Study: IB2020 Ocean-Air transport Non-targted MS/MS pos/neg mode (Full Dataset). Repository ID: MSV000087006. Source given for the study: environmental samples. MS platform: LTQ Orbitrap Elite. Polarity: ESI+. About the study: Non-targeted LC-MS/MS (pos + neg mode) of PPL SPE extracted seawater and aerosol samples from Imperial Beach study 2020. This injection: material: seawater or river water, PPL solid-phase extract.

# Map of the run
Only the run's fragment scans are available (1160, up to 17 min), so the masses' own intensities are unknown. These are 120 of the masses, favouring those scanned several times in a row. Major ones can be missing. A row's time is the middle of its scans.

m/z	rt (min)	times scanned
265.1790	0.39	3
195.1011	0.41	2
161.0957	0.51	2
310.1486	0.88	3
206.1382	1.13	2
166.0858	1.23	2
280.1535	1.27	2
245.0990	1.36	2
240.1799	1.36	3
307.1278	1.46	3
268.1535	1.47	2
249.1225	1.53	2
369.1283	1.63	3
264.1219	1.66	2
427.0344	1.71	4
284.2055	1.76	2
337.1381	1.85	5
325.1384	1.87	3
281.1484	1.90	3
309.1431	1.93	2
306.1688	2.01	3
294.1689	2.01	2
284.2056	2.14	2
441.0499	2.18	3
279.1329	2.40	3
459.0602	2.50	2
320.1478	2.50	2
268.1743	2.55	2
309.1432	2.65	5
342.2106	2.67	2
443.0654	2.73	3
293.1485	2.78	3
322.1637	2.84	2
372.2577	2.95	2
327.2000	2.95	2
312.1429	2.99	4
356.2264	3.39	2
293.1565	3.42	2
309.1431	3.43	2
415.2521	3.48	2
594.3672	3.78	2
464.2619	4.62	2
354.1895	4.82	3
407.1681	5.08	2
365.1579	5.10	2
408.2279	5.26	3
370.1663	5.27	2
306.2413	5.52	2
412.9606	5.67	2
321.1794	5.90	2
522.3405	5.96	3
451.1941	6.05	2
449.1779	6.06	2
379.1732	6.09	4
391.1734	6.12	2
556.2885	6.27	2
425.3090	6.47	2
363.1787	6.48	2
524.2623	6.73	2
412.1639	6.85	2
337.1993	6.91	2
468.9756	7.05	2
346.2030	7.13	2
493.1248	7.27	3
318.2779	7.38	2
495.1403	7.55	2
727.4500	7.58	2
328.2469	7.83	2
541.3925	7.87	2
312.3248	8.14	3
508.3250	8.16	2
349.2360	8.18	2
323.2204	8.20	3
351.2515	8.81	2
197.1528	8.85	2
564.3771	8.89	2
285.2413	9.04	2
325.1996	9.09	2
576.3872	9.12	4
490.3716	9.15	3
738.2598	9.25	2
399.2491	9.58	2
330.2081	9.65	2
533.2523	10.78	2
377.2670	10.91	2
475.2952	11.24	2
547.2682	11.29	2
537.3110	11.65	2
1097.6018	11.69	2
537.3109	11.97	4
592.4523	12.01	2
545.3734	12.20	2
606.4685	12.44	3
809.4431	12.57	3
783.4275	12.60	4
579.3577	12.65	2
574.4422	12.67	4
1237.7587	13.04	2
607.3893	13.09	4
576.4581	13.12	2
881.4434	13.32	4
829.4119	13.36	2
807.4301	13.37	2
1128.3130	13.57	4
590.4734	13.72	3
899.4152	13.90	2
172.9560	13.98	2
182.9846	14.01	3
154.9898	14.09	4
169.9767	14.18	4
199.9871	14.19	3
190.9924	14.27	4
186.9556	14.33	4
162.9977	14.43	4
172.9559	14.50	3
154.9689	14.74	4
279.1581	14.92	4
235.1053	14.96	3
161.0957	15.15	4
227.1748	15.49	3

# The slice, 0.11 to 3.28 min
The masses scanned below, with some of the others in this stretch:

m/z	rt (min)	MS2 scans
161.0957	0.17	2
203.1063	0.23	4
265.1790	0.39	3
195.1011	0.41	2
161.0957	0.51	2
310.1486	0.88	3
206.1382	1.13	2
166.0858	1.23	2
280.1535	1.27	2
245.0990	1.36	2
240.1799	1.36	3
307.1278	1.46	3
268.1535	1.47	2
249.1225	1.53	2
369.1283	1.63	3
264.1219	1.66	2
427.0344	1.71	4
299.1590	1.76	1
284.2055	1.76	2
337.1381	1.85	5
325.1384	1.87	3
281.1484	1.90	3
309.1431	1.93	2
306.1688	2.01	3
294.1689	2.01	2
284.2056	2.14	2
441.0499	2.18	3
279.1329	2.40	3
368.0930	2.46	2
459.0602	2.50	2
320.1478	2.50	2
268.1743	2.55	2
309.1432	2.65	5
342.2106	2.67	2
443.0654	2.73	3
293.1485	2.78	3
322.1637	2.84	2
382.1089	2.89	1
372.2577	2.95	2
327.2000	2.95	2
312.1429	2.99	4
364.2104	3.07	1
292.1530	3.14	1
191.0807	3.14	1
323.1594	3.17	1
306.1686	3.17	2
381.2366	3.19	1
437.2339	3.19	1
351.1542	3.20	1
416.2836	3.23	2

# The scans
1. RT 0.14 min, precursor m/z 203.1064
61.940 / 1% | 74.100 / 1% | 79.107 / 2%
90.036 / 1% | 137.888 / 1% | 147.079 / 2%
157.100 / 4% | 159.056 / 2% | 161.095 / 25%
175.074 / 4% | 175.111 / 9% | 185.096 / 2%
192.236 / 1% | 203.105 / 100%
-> Fragments: 175.111 C12H15O+, 175.074 C11H11O2+, 161.095 C11H13O+, 157.100 C12H13+. Ion formula C13H15O2+; adduct and structure open. Confidence 1.00.

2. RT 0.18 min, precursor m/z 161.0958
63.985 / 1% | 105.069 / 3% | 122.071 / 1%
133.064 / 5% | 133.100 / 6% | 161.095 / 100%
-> Assigned ions: 133.100 C10H13+, 133.064 C9H9O+. Likely formula C11H12O ([M+H]+, ion C11H13O+). Confidence 0.93.

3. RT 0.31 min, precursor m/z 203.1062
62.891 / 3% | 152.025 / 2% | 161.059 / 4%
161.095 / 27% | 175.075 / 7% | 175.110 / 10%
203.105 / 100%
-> Peaks explained: 175.110 C12H15O+, 161.095 C11H13O+. Ion formula C13H15O2+; adduct and structure open. Confidence 1.00.

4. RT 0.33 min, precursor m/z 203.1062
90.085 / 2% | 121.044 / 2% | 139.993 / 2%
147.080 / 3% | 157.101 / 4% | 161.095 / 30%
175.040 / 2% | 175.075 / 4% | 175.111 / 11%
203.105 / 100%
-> Fragments: 175.111 C12H15O+, 175.075 C11H11O2+, 161.095 C11H13O+, 157.101 C12H13+. Ion formula C13H15O2+; adduct and structure open. Confidence 1.00.

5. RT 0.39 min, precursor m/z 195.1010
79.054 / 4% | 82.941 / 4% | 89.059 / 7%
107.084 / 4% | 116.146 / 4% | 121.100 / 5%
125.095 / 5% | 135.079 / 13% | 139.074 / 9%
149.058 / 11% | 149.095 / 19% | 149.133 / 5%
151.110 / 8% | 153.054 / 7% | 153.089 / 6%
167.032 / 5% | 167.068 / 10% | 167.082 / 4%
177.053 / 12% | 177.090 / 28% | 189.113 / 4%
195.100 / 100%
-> Peaks explained: 177.090 C11H13O2+, 149.095 C10H13O+, 135.079 C9H11O+. Likely formula C11H14O3 ([M+H]+, ion C11H15O3+). Confidence 0.95.

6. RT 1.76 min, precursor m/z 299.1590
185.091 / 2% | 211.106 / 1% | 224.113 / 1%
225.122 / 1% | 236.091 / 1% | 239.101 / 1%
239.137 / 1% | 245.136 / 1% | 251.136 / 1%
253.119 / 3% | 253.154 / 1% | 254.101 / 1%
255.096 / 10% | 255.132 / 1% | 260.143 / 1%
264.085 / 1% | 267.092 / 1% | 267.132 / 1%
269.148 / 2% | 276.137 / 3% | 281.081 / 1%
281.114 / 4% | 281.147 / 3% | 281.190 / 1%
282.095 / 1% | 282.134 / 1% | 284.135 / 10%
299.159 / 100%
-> Fragments: 281.147 C14H21N2O4+, 255.096 C11H15N2O5+, 185.091 C8H13N2O3+. Likely formula C14H22N2O5 ([M+H]+, ion C14H23N2O5+). Confidence 0.93.

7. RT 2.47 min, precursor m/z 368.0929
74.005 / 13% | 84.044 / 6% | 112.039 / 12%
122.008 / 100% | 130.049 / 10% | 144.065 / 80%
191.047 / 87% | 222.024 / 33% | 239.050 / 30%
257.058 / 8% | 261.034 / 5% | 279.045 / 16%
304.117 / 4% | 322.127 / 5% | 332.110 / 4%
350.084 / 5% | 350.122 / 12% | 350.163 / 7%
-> Assigned ions: 239.050 C7H15N2O3S2+, 222.024 C7H12NO3S2+, 191.047 C6H11N2O3S+, 144.065 C6H10NO3+. Likely formula C12H21N3O6S2 ([M+H]+, ion C12H22N3O6S2+). Confidence 0.91.

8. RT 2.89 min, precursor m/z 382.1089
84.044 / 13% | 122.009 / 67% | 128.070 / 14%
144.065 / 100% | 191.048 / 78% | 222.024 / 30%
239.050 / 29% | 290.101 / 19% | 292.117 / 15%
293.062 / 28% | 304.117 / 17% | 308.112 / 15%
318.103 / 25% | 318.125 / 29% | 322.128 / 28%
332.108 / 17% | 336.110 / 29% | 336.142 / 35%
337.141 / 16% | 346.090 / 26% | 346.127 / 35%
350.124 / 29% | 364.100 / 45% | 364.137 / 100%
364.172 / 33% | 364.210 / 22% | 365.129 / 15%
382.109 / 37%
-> Low-mass fragments fit 144.065 C6H10NO3+, 128.070 C6H10NO2+, 84.044 C4H6NO+.

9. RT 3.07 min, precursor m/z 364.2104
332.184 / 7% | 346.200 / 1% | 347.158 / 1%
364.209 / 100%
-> Peaks explained: 346.200 C20H28NO4+, 332.184 C19H26NO4+. Ion formula C20H30NO5+; adduct and structure open. Confidence 0.98.

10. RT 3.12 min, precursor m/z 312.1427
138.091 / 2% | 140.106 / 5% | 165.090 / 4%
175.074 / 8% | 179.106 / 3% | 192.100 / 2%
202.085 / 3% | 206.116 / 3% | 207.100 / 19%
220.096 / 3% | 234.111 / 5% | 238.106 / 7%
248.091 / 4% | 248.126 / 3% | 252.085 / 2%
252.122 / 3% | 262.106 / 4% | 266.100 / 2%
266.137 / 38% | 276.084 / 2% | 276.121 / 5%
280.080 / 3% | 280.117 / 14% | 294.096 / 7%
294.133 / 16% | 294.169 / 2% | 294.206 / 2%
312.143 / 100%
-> Assigned ions: 266.137 C14H20NO4+, 207.100 C12H15O3+. Likely formula C15H21NO6 ([M+H]+, ion C15H22NO6+). Confidence 0.90.
Candidates for C15H21NO6 [M+H]+, with the chance of each:
- Domoic acid, CC(=CC=CC(C)C(=O)O)C1CNC(C(=O)O)C1CC(=O)O, p=0.22
- none of these, p=0.78

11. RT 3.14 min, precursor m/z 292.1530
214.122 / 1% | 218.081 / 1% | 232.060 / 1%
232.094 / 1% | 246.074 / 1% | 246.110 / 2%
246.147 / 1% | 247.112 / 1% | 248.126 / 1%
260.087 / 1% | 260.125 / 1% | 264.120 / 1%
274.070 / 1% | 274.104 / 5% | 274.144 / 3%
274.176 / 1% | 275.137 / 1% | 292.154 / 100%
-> Tentative composition C16H22NO4+. The call may need more than this one scan.

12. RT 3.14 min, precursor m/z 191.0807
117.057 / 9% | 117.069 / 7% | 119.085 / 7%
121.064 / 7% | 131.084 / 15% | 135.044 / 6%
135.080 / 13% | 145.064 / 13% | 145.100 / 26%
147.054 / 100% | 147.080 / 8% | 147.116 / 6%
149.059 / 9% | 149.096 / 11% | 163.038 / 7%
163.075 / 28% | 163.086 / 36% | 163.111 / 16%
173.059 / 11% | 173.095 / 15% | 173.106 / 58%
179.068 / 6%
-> Assigned product ions: 163.086 C9H11N2O+, 147.054 C8H7N2O+. Tentative composition C10H11N2O2+.

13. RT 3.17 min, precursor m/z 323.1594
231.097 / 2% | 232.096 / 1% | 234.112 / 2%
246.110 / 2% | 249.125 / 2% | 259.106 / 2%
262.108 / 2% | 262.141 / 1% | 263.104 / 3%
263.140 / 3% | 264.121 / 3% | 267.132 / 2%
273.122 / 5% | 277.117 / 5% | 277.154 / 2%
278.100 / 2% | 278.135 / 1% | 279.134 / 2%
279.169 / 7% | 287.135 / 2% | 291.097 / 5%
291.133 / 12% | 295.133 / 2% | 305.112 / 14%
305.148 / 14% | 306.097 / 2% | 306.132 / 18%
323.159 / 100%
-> Assigned ions: 306.132 C16H20NO5+, 305.148 C16H21N2O4+, 291.133 C15H19N2O4+. Tentative composition C16H23N2O5+. Confidence 0.81.

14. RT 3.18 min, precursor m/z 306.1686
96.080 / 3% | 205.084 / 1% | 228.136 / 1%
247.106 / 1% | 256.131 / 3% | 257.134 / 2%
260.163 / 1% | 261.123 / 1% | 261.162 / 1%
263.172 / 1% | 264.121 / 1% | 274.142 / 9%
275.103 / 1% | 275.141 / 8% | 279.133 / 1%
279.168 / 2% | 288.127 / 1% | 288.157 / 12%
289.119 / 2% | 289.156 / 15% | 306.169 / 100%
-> Assigned product ions: 288.157 C17H22NO3+, 274.142 C16H20NO3+, 260.163 C16H22NO2+, 256.131 C16H18NO2+, 228.136 C15H18NO+, 96.080 C6H10N+. Likely formula C17H23NO4 ([M+H]+, ion C17H24NO4+).

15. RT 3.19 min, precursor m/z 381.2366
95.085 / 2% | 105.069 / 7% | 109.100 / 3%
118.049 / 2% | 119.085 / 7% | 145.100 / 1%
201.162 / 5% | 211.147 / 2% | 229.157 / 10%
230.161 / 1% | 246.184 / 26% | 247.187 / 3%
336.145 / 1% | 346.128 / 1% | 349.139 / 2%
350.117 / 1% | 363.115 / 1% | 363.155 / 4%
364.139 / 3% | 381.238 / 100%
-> Ranked ion formulas (unconfirmed): C20H33N2O5+, score 0.88. The first would be C20H32N2O5 as [M+H]+. Assuming C20H33N2O5+: fragments: 246.184 C16H24NO+, 229.157 C16H21O+.

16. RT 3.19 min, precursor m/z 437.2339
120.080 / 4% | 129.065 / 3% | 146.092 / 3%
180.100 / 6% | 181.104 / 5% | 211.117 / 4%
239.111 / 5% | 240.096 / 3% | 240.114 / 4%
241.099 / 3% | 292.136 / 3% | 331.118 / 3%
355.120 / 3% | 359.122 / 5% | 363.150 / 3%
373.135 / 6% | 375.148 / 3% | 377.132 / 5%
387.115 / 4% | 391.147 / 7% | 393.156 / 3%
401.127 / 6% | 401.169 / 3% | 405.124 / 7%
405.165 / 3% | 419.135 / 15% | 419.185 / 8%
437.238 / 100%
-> Low-mass fragments fit 146.092 C5H12N3O2+, 129.065 C5H9N2O2+, 120.080 C8H10N+.

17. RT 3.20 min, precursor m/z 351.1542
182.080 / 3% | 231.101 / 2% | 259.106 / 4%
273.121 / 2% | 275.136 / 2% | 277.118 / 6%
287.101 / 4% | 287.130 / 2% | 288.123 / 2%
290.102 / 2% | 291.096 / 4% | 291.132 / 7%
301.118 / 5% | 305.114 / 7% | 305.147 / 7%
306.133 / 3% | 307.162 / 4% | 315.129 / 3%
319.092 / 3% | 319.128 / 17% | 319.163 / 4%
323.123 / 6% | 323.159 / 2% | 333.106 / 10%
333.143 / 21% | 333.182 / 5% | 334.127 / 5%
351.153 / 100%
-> Fragments: 333.143 C17H21N2O5+, 307.162 C16H23N2O4+, 305.147 C16H21N2O4+, 291.132 C15H19N2O4+, 291.096 C14H15N2O5+, 287.101 C15H15N2O4+. Tentative composition C17H23N2O6+.

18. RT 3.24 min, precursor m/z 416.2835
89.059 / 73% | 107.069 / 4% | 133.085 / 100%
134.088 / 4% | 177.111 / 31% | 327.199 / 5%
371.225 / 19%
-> Fragments: 133.085 C6H13O3+, 89.059 C4H9O2+. Likely formula C18H38O9 ([M+NH4]+, ion C18H42NO9+). Confidence 0.84. Likely class: Organooxygen compounds.
Candidates for C18H38O9 [M+NH4]+, with the chance of each:
- 3,6,9,12,15,18,21,24-octaoxahexacosan-1-ol, CCOCCOCCOCCOCCOCCOCCOCCOCCO, p=0.41
- none of these, p=0.59

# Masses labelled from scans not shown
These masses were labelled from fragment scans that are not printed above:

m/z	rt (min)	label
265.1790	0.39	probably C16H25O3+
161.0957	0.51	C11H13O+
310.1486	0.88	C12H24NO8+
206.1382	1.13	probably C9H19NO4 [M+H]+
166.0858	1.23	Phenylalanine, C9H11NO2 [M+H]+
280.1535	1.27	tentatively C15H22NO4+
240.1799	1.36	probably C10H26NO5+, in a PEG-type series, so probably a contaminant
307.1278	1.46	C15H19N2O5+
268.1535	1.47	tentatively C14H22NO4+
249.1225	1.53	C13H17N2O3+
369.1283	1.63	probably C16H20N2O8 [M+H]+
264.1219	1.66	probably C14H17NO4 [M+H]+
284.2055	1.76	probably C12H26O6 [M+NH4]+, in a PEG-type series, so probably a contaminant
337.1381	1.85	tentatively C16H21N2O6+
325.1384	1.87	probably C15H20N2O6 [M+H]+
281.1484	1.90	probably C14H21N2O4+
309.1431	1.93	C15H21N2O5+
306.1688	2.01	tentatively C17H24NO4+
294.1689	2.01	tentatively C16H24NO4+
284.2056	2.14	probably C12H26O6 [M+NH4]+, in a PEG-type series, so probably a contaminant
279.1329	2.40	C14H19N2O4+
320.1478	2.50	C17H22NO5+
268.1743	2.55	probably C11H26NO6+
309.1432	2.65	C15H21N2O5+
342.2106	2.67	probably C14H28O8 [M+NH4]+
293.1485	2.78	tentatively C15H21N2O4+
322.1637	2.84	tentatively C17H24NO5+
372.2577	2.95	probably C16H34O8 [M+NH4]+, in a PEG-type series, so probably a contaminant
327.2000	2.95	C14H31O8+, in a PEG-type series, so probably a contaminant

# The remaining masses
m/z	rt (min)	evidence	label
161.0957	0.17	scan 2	probably C11H12O [M+H]+
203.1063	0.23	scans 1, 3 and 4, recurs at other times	C13H15O2+ (perhaps background, or a peak's tail)
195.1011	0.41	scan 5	probably C11H14O3 [M+H]+
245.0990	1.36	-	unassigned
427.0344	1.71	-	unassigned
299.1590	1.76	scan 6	probably C14H22N2O5 [M+H]+
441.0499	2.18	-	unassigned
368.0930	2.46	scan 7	probably C12H21N3O6S2 [M+H]+
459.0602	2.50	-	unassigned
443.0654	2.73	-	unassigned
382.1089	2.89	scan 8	unassigned
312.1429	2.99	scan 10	probably C15H21NO6 [M+H]+
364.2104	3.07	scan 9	C20H30NO5+
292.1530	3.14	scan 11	tentatively C16H22NO4+
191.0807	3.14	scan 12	tentatively C10H11N2O2+
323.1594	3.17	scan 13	tentatively C16H23N2O5+
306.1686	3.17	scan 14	probably C17H23NO4 [M+H]+
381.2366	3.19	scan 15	unassigned
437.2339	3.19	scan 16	unassigned
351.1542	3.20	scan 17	tentatively C17H23N2O6+
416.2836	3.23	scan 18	probably C18H38O9 [M+NH4]+, in a PEG-type series, so probably a contaminant